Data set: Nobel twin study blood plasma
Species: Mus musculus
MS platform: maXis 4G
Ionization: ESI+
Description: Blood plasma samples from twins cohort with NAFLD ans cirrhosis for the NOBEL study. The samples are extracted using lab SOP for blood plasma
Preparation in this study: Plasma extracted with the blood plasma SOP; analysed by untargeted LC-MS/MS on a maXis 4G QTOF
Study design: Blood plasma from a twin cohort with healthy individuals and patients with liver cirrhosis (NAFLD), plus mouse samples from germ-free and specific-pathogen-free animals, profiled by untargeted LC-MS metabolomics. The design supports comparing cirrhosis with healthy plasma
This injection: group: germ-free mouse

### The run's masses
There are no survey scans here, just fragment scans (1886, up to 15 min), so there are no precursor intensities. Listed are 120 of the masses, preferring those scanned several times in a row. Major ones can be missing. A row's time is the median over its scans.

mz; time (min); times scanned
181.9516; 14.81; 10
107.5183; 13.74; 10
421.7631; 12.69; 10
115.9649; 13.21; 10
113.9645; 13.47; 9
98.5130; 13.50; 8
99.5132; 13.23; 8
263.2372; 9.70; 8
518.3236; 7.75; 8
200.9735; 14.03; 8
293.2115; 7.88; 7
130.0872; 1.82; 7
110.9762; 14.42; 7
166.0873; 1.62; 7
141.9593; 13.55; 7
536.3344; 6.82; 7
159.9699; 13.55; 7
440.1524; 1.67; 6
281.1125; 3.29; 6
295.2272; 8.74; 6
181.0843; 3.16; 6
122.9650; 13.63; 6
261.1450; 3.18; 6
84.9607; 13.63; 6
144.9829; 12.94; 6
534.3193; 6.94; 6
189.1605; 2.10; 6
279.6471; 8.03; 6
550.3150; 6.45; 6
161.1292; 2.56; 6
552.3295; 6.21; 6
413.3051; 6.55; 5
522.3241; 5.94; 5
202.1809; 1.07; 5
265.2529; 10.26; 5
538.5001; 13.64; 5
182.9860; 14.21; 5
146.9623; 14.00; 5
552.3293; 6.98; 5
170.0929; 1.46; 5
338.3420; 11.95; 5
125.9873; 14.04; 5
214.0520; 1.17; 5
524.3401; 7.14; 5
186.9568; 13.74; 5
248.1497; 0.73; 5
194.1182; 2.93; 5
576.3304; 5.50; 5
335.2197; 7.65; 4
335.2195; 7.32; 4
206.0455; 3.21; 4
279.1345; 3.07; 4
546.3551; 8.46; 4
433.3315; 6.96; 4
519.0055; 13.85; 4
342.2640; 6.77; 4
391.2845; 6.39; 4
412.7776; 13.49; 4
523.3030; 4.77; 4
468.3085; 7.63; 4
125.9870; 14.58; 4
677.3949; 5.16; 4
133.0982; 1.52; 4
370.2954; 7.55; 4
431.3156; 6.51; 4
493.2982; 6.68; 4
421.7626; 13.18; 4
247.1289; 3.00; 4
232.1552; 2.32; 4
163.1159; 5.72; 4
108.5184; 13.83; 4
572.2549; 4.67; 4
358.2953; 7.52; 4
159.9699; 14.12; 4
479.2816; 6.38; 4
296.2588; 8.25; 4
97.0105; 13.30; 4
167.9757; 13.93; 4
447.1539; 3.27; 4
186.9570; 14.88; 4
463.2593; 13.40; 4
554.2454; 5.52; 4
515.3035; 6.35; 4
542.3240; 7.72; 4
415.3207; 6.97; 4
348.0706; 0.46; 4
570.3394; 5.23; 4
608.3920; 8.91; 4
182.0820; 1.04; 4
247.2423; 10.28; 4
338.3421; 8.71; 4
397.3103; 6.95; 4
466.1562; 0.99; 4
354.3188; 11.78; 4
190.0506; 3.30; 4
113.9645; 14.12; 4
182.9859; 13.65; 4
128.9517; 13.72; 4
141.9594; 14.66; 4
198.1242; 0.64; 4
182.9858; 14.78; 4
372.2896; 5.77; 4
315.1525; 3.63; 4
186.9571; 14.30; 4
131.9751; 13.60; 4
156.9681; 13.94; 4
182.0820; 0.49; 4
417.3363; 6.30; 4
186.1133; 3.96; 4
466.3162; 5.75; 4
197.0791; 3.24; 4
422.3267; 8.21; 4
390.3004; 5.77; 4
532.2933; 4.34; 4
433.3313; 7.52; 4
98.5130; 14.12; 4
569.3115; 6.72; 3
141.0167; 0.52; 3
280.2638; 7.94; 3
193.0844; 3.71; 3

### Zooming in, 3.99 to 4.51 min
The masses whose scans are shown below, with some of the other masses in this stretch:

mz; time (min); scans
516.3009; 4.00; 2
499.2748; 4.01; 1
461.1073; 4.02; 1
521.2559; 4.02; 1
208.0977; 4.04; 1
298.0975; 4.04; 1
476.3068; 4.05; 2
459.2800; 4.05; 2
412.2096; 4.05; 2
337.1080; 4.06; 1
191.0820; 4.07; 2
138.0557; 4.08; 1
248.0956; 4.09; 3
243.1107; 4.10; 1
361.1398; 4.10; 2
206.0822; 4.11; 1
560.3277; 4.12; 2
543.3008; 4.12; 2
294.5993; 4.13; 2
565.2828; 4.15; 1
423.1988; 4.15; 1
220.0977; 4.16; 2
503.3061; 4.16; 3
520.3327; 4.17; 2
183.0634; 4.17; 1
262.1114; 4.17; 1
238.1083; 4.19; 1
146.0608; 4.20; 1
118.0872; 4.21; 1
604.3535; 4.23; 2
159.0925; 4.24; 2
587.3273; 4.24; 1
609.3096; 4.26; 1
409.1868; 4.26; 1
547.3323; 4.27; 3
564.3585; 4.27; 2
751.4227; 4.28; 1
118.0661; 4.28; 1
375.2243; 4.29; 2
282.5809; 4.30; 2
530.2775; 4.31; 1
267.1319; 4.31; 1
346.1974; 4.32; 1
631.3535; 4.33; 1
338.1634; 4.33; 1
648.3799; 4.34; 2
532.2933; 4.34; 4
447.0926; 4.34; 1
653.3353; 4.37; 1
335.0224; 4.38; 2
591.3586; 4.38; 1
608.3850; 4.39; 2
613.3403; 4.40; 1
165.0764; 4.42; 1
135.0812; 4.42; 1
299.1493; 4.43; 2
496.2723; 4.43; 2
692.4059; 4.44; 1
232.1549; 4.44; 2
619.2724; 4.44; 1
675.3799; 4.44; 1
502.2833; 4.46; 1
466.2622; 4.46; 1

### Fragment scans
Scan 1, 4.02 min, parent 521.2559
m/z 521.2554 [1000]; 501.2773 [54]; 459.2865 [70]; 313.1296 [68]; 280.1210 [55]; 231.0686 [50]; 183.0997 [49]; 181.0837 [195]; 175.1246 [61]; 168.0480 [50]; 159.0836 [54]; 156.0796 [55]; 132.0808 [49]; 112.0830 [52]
Fragments with one fitting formula: 132.0808 C9H10N+.

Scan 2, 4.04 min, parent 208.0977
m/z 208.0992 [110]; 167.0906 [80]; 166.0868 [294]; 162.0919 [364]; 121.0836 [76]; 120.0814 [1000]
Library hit: N-acetylphenylalanine; C11H13NO3; [M+H]+; CC(=O)NC(Cc1ccccc1)C(=O)O. Belongs to Organic acids and derivatives > Carboxylic acids and derivatives.
Fragment ions: 120.0814 C8H10N+ phenylalanine immonium; 162.0919 C10H12NO+ (CH2O2 lost); 166.0868 C9H12NO2+ (C2H2O lost); 208.0992 precursor

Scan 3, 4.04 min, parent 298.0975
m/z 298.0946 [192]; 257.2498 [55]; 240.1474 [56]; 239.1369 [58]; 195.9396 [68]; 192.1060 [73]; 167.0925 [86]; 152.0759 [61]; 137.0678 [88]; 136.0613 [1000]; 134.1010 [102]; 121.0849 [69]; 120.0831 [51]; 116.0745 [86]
The ion is C11H16N5O3S+. A better scan would help confirm this.

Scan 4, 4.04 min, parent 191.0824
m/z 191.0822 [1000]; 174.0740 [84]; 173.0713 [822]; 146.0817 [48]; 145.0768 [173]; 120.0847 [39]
Likely formula C10H10N2O2 ([M+H]+, ion C10H11N2O2+). A better scan would help confirm this.
Structure candidates for C10H10N2O2 [M+H]+, most likely first: Procodazole, O=C(O)CCc1nc2ccccc2[nH]1 18%; 2-[(1S)-1-hydroxyethyl]-1H-quinazolin-4-one, CC(O)c1nc(O)c2ccccc2n1 3%; other 79%
Fragment ions: 145.0768 C9H9N2+ (CH2O2 lost); 173.0713 C10H9N2O+ (H2O lost); 191.0822 precursor

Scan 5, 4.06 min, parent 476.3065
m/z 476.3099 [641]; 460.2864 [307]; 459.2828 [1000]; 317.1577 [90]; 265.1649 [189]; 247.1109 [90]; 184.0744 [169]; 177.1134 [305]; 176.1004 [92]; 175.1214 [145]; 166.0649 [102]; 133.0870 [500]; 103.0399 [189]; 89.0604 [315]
[M+NH4]+ of C20H42O11, probably decaethylene glycol, OCCOCCOCCOCCOCCOCCOCCOCCOCCOCCO.
Structure candidates for C20H42O11 [M+NH4]+, most likely first: decaethylene glycol, OCCOCCOCCOCCOCCOCCOCCOCCOCCOCCO 83%; other 17%
Fragment ions: 89.0604 C4H9O2+; 103.0399 C4H7O3+; 133.0870 C6H13O3+; 177.1134 C8H17O4+; 459.2828 C20H43O11+ (NH3 lost); 476.3099 precursor

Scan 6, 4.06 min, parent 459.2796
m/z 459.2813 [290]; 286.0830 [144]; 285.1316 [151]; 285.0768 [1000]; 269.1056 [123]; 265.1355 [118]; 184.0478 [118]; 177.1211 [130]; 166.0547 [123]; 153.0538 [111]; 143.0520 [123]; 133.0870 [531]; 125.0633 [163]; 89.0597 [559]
Elutes with scan 5, and together they fit one molecule, C20H42O11, as [M+NH4]+ there and [M+H]+ here. That would make the ion C20H43O11+.

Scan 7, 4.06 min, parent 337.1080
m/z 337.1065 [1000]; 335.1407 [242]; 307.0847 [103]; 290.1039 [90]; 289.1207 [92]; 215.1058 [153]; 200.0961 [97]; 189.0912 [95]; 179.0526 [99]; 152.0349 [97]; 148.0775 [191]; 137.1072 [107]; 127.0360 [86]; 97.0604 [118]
Fragments with one fitting formula: 137.1072 C8H13N2+.

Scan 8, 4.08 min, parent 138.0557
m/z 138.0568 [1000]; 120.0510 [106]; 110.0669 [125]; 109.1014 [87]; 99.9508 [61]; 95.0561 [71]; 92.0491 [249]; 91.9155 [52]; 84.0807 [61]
Ion formula probably C7H8NO2+. May be an in-source fragment.

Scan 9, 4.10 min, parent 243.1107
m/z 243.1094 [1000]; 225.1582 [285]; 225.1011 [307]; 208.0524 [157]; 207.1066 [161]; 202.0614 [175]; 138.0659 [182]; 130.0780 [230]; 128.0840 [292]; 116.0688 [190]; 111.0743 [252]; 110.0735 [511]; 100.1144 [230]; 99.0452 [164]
Losses from the precursor: H2O to 225.1011. Fragments with one fitting formula: 99.0452 C5H7O2+. Candidate ion formulas, none certain: C7H20N2O5P+ 0.43.

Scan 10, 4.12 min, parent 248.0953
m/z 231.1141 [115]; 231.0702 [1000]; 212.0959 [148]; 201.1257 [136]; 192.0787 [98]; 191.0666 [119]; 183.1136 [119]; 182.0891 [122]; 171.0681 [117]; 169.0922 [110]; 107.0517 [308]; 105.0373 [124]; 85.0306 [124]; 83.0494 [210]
Losses from the precursor: NH3 to 231.0702.

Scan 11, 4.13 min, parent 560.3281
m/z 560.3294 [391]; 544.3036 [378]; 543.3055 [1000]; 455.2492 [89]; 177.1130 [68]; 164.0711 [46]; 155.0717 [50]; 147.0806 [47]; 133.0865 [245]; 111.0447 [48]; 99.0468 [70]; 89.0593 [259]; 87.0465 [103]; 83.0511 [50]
Likely formula C24H46O13 ([M+NH4]+, ion C24H50NO13+).
Structure candidates for C24H46O13 [M+NH4]+, most likely first: OCCOCCOCCOCCOCCOC1COC2C(OCCOCCOCCOCCO)COC12 (in silico) 9%; OCCOCCOCCOCCOCCOC=COC=COCCOCCOCCOCCOCCO (in silico) 7%; other 84%
Fragment ions: 89.0593 C4H9O2+; 111.0447 C6H7O2+; 133.0865 C6H13O3+; 147.0806 C10H11O+; 155.0717 C8H11O3+; 164.0711 C9H10NO2+; 177.1130 C8H17O4+; 455.2492 C20H39O11+ (C4H11NO2 lost); 543.3055 C24H47O13+ (NH3 lost); 560.3294 precursor

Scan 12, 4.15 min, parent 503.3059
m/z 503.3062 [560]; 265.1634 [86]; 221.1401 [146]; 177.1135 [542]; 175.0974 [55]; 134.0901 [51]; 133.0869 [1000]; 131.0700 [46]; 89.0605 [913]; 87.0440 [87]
Putatively undecaethylene glycol (C22H46O12, [M+H]+): OCCOCCOCCOCCOCCOCCOCCOCCOCCOCCOCCO.
Fragment ions: 87.0440 C4H7O2+; 89.0605 C4H9O2+; 133.0869 C6H13O3+; 175.0974 C8H15O4+; 177.1135 C8H17O4+; 221.1401 C10H21O5+; 503.3062 precursor

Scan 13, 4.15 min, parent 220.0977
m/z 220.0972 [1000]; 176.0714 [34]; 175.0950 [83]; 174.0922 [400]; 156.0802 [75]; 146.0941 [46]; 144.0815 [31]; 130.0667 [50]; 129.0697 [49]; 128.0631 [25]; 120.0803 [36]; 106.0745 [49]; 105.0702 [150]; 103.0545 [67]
The ion is C12H14NO3+.
Fragment ions: 103.0545 C8H7+ (C4H7NO3 lost); 105.0702 C8H9+ (C4H5NO3 lost); 129.0697 C10H9+ (C2H5NO3 lost); 130.0667 C9H8N+ (C3H6O3 lost); 144.0815 C10H10N+ (C2H4O3 lost); 174.0922 C11H12NO+ (CH2O2 lost); 176.0714 C10H10NO2+ (C2H4O lost); 220.0972 precursor

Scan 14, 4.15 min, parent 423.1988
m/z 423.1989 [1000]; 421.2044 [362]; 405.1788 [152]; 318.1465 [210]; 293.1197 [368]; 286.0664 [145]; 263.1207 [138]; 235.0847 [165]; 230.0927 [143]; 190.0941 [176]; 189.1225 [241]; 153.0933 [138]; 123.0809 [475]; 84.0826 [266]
Unknown.

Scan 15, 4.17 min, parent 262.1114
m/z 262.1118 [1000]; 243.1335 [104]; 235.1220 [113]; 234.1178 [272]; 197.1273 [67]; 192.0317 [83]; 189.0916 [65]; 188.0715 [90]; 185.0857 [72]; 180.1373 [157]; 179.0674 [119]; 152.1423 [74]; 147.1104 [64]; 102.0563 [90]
Losses from the precursor: CO to 234.1178. Fragments with one fitting formula: 102.0563 C4H8NO2+.

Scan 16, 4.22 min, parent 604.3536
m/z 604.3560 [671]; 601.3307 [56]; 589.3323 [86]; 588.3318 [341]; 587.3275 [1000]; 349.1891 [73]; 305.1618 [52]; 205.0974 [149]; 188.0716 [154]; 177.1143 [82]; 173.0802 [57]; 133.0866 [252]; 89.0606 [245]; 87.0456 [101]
Likely formula C26H50O14 ([M+NH4]+, ion C26H54NO14+).
Fragment ions: 87.0456 C4H7O2+; 89.0606 C4H9O2+; 133.0866 C6H13O3+; 188.0716 C11H10NO2+; 305.1618 C14H25O7+; 587.3275 C26H51O14+ (NH3 lost); 604.3560 precursor

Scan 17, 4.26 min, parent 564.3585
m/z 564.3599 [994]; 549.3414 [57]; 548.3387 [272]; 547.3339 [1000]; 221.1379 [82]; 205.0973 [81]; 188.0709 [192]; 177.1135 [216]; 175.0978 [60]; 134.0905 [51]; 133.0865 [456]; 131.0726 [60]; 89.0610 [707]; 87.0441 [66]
Level 3: C24H50O13 | [M+NH4]+ | dodecaethylene glycol or isomer | OCCOCCOCCOCCOCCOCCOCCOCCOCCOCCOCCOCCO. Compound class: Organooxygen compounds.
Fragment ions: 87.0441 C4H7O2+; 89.0610 C4H9O2+; 133.0865 C6H13O3+; 175.0978 C8H15O4+; 177.1135 C8H17O4+; 547.3339 C24H51O13+ (NH3 lost); 564.3599 precursor

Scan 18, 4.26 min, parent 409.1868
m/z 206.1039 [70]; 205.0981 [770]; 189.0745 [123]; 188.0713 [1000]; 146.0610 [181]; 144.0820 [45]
The ion is C22H25N4O4+. Class: Indoles and derivatives.
Fragment ions: 144.0820 C10H10N+; 146.0610 C9H8NO+; 188.0713 C11H10NO2+; 205.0981 C11H13N2O2+

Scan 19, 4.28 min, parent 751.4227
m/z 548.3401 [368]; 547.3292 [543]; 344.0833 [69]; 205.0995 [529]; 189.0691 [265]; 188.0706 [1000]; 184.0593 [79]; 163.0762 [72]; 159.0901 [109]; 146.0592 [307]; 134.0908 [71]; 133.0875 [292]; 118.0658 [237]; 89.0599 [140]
Fragments with one fitting formula: 133.0875 C6H13O3+, 118.0658 C8H8N+, 89.0599 C4H9O2+.

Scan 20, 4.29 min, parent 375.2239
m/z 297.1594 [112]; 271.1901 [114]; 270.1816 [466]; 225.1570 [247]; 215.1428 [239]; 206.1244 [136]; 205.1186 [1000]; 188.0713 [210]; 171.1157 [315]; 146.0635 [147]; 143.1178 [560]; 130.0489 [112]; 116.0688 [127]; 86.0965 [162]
Ion formula probably C16H31N4O6+.
Fragment ions: 86.0965 C5H12N+; 143.1178 C7H15N2O+; 188.0713 C11H10NO2+; 205.1186 C8H17N2O4+ (C8H14N2O2 lost); 215.1428 C13H17N3+•; 225.1570 C7H21N4O4+ (C9H10O2 lost); 270.1816 C13H24N3O3+ (C3H7NO3 lost); 297.1594 C15H23NO5+•

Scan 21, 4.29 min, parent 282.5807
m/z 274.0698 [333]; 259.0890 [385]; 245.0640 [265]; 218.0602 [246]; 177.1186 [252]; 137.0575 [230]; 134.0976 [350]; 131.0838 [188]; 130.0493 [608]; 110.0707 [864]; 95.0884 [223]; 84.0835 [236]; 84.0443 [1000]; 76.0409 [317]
Unassigned.

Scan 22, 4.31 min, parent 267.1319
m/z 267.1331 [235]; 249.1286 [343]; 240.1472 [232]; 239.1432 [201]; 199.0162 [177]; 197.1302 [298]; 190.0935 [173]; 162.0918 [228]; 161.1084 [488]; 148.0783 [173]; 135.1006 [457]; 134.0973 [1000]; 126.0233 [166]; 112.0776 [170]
Not annotated.

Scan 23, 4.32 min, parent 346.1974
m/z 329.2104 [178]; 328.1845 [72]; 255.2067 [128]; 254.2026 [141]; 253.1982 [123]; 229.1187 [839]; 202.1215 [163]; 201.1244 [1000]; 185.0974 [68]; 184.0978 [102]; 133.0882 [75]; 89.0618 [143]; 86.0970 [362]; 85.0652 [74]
Ion formula probably C15H28N3O6+.
Structure candidates for C15H27N3O6 [M+H]+, most likely first: Leu-Asp-Val, CC(C)CC(N)C(=O)NC(CC(=O)O)C(=O)NC(C(=O)O)C(C)C 15%; Asp-Ile-Val, CCC(C)C(NC(=O)C(N)CC(=O)O)C(=O)NC(C(=O)O)C(C)C 13%; Asp-Leu-Val, CC(C)CC(NC(=O)C(N)CC(=O)O)C(=O)NC(C(=O)O)C(C)C 9%; Ile-Asp-Val, CCC(C)C(N)C(=O)NC(CC(=O)O)C(=O)NC(C(=O)O)C(C)C 4%; Glu-Val-Val, CC(C)C(NC(=O)C(NC(=O)C(N)CCC(=O)O)C(C)C)C(=O)O 3%; other 56%
Fragment ions: 85.0652 C5H9O+; 86.0970 C5H12N+; 184.0978 C9H14NO3+ (C6H14N2O3 lost); 185.0974 C13H13O+; 201.1244 C9H17N2O3+ (C6H11NO3 lost); 229.1187 C10H17N2O4+ (C5H11NO2 lost)

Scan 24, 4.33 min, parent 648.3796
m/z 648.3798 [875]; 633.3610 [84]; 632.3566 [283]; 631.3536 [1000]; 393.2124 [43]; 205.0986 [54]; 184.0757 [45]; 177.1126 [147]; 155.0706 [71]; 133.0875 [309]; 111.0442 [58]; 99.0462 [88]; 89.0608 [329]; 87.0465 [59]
Likely formula C28H54O15 ([M+NH4]+, ion C28H58NO15+).
Structure candidates for C28H54O15 [M+NH4]+, most likely first: OCCOCCOCCOCCOCCOCCOC1COC2C(OCCOCCOCCOCCOCCO)COC12 (in silico) 8%; O=C(O)CCCCC(=O)OCCOCCOCCOCCOCCOCCOCCOCCOCCOCCOCCO 5%; other 87%
Fragment ions: 89.0608 C4H9O2+; 111.0442 C6H7O2+; 133.0875 C6H13O3+; 155.0706 C8H11O3+; 177.1126 C8H17O4+; 631.3536 C28H55O15+ (NH3 lost); 648.3798 precursor

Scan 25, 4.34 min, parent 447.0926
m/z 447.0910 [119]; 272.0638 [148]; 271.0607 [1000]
Likely formula C21H18O11 ([M+H]+, ion C21H19O11+).
Structure candidates for C21H18O11 [M+H]+, most likely first: O=C(O)C1OC(Oc2cc(O)c3c(=O)c(-c4ccc(O)cc4)coc3c2)C(O)C(O)C1O 16%; other 84%
Fragment ions: 271.0607 C15H11O5+ (C6H8O6 lost); 447.0910 precursor

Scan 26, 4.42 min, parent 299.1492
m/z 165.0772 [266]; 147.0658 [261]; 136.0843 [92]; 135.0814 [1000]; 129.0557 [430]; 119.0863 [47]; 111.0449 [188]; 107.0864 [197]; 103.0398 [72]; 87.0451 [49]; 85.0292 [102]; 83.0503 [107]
Likely formula C15H22O6 ([M+H]+, ion C15H23O6+).
Structure candidates for C15H22O6 [M+H]+, most likely first: Cc1ccc(C2OCC(O)C(C(O)C(O)CO)O2)cc1C 17%; Cc1ccc(C2OC(CO)C(O)C(C(O)CO)O2)cc1C 8%; Cc1ccc(C2OCC(O)C(C(O)C(O)CO)O2)c(C)c1 6%; other 69%
Fragment ions: 83.0503 C5H7O+; 85.0292 C4H5O2+; 87.0451 C4H7O2+; 103.0398 C4H7O3+ (C11H16O3 lost); 107.0864 C8H11+ (C7H12O6 lost); 111.0449 C6H7O2+ (C9H16O4 lost); 119.0863 C9H11+ (C6H12O6 lost); 129.0557 C6H9O3+ (C9H14O3 lost); 135.0814 C9H11O+ (C6H12O5 lost); 147.0658 C6H11O4+ (C9H12O2 lost); 165.0772 C6H13O5+ (C9H10O lost)

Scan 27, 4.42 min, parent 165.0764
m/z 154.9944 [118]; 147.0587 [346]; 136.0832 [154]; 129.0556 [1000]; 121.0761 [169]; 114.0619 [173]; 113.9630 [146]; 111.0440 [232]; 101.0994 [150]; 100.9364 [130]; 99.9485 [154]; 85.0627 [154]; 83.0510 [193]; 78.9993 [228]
Losses from the precursor: 2 H2O to 129.0556. Fragments with one fitting formula: 121.0761 C7H9N2+.

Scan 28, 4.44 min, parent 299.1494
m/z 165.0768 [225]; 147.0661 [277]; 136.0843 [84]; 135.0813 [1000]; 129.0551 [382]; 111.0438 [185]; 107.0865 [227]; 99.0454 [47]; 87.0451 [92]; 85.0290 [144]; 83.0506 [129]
Likely formula C15H22O6 ([M+H]+, ion C15H23O6+).
Structure candidates for C15H22O6 [M+H]+, most likely first: Cc1ccc(C2OCC(O)C(C(O)C(O)CO)O2)cc1C 17%; Cc1ccc(C2OC(CO)C(O)C(C(O)CO)O2)cc1C 8%; Cc1ccc(C2OCC(O)C(C(O)C(O)CO)O2)c(C)c1 6%; other 69%
Fragment ions: 85.0290 C4H5O2+; 87.0451 C4H7O2+; 99.0454 C5H7O2+; 107.0865 C8H11+ (C7H12O6 lost); 111.0438 C6H7O2+ (C9H16O4 lost); 129.0551 C6H9O3+ (C9H14O3 lost); 135.0813 C9H11O+ (C6H12O5 lost); 147.0661 C6H11O4+ (C9H12O2 lost); 165.0768 C6H13O5+ (C9H10O lost)

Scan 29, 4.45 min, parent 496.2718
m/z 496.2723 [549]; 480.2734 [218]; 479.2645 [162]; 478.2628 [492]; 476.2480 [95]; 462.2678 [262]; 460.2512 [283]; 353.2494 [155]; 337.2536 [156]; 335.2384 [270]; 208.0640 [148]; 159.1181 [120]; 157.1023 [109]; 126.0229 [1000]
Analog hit: taurohyocholic acid | CC(CCC(=O)NCCS(=O)(=O)O)C1CCC2C3C(O)C(O)C4CC(O)CCC4(C)C3CCC12C | [M+H-H2O]+ | delta -2.0157 | -H2. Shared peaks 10, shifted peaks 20. Ion formula C26H42NO6S+. Treat the relationship as a lead only.
Fragment ions: 126.0229 C2H8NO3S+; 157.1023 C12H13+; 159.1181 C12H15+; 208.0640 C7H14NO4S+; 335.2384 C24H31O+; 337.2536 C24H33O+; 353.2494 C24H33O2+; 478.2628 C26H40NO5S+ (H2O lost); 496.2723 precursor

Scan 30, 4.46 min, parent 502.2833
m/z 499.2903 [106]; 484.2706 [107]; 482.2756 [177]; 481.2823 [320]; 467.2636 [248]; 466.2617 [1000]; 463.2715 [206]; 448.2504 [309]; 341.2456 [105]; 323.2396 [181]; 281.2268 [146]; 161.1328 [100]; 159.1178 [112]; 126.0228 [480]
Fragments with one fitting formula: 161.1328 C12H17+, 159.1178 C12H15+.

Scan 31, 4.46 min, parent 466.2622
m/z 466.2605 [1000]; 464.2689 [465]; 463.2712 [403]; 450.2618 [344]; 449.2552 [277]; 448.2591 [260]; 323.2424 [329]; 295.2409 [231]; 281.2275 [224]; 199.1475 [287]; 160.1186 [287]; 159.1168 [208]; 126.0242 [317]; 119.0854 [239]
Fragments with one fitting formula: 119.0854 C9H11+.

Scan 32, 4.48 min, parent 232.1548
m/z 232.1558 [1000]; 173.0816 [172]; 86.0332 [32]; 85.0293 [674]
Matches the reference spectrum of CAR 4:0: C11H21NO4, ion [M+H]+.
Fragment ions: 85.0293 C4H5O2+ (C7H17NO2 lost); 173.0816 C8H13O4+ (C3H9N lost); 232.1558 precursor

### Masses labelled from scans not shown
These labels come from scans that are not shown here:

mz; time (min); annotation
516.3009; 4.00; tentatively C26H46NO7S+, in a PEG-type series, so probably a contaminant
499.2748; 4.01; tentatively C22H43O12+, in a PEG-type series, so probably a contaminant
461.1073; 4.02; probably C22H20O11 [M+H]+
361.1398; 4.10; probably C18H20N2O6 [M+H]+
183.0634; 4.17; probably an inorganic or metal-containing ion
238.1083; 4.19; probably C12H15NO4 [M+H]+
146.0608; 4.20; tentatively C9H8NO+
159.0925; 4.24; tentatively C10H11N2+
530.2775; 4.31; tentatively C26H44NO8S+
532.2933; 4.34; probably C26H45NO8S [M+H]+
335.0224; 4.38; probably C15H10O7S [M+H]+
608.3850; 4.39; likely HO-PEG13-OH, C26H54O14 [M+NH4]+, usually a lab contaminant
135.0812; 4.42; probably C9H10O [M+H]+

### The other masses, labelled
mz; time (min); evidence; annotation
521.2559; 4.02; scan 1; unlabelled
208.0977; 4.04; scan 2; putatively N-acetylphenylalanine, C11H13NO3 [M+H]+
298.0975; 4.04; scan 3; probably C11H16N5O3S+
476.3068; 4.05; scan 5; likely decaethylene glycol, C20H42O11 [M+NH4]+, usually a lab contaminant
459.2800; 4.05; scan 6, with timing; probably [M+H]+ of the molecule that gives 476.3068 (likely decaethylene glycol), usually a lab contaminant
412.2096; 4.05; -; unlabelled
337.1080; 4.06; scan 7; unlabelled
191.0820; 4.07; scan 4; probably C10H10N2O2 [M+H]+
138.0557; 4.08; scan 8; tentatively C7H8NO2+
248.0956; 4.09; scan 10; unlabelled
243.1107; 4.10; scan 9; unlabelled
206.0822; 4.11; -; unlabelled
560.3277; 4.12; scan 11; probably C24H46O13 [M+NH4]+, in a PEG-type series, so probably a contaminant
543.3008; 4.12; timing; probably [M+H]+ of the molecule that gives 560.3277 (C24H46O13), in a PEG-type series, so probably a contaminant
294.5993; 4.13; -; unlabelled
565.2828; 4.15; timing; probably [M+Na]+ of the molecule that gives 560.3277 (C24H46O13), in a PEG-type series, so probably a contaminant
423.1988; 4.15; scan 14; unlabelled
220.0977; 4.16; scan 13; C12H14NO3+
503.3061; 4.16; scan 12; putatively undecaethylene glycol, C22H46O12 [M+H]+, usually a lab contaminant
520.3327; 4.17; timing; probably [M+NH4]+ of the molecule that gives 503.3061 (putatively undecaethylene glycol), usually a lab contaminant
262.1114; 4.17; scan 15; unlabelled
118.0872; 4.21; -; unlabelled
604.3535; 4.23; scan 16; probably C26H50O14 [M+NH4]+, in a PEG-type series, so probably a contaminant
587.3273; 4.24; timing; probably [M+H]+ of the molecule that gives 604.3535 (C26H50O14), in a PEG-type series, so probably a contaminant
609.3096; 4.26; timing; probably [M+Na]+ of the molecule that gives 604.3535 (C26H50O14), in a PEG-type series, so probably a contaminant
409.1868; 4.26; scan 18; C22H25N4O4+
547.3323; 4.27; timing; probably [M+H]+ of the molecule that gives 564.3585 (tentatively dodecaethylene glycol or an isomer), usually a lab contaminant
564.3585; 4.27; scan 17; tentatively dodecaethylene glycol or an isomer, C24H50O13 [M+NH4]+, usually a lab contaminant
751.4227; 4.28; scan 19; unlabelled
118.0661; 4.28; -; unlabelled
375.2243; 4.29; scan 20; tentatively C16H31N4O6+
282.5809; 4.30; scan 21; unlabelled
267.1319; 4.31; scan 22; unlabelled
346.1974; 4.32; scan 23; tentatively C15H28N3O6+
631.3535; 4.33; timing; probably [M+H]+ of the molecule that gives 648.3799 (C28H54O15), in a PEG-type series, so probably a contaminant
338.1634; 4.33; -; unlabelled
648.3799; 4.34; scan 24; probably C28H54O15 [M+NH4]+, in a PEG-type series, so probably a contaminant
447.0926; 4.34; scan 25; probably C21H18O11 [M+H]+
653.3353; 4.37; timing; probably [M+Na]+ of the molecule that gives 648.3799 (C28H54O15), in a PEG-type series, so probably a contaminant
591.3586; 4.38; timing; probably [M+H]+ of the molecule that gives 608.3850 (likely HO-PEG13-OH), usually a lab contaminant
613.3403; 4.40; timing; probably [M+Na]+ of the molecule that gives 608.3850 (likely HO-PEG13-OH), usually a lab contaminant
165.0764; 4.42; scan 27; unlabelled
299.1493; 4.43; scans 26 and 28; probably C15H22O6 [M+H]+
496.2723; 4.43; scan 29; C26H42NO6S+
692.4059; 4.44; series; probably an ethoxylated polymer, one of a series 44.026 Da apart in neutral mass
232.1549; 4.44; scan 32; putatively CAR 4:0, C11H21NO4 [M+H]+
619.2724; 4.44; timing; probably [2M+Na]+ of the molecule that gives 299.1493 (C15H22O6)
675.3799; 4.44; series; probably an ethoxylated polymer, one of a series 44.026 Da apart in neutral mass
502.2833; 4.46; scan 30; unlabelled
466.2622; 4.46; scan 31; unlabelled

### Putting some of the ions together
- At 4.05 min, 2 masses probably come from one molecule, likely decaethylene glycol (C20H42O11), usually a lab contaminant: 476.3068 [M+NH4]+ and 459.2800 [M+H]+.
- At 4.12 min, 3 masses probably come from one molecule, C24H46O13, in a PEG-type series, so probably a contaminant: 560.3277 [M+NH4]+, 543.3008 [M+H]+ and 565.2828 [M+Na]+.
- At 4.16 min, 2 masses probably come from one molecule, putatively undecaethylene glycol (C22H46O12), usually a lab contaminant: 503.3061 [M+H]+ and 520.3327 [M+NH4]+.
- At 4.23 min, 3 masses probably come from one molecule, C26H50O14, in a PEG-type series, so probably a contaminant: 604.3535 [M+NH4]+, 587.3273 [M+H]+ and 609.3096 [M+Na]+.
- At 4.27 min, 2 masses probably come from one molecule, tentatively dodecaethylene glycol or an isomer (C24H50O13), usually a lab contaminant: 564.3585 [M+NH4]+ and 547.3323 [M+H]+.
- At 4.34 min, 3 masses probably come from one molecule, C28H54O15, in a PEG-type series, so probably a contaminant: 648.3799 [M+NH4]+, 631.3535 [M+H]+ and 653.3353 [M+Na]+.
- At 4.39 min, 3 masses probably come from one molecule, likely HO-PEG13-OH (C26H54O14), usually a lab contaminant: 608.3850 [M+NH4]+, 591.3586 [M+H]+ and 613.3403 [M+Na]+.
- At 4.43 min, 2 masses probably come from one molecule, C15H22O6: 299.1493 [M+H]+ and 619.2724 [2M+Na]+.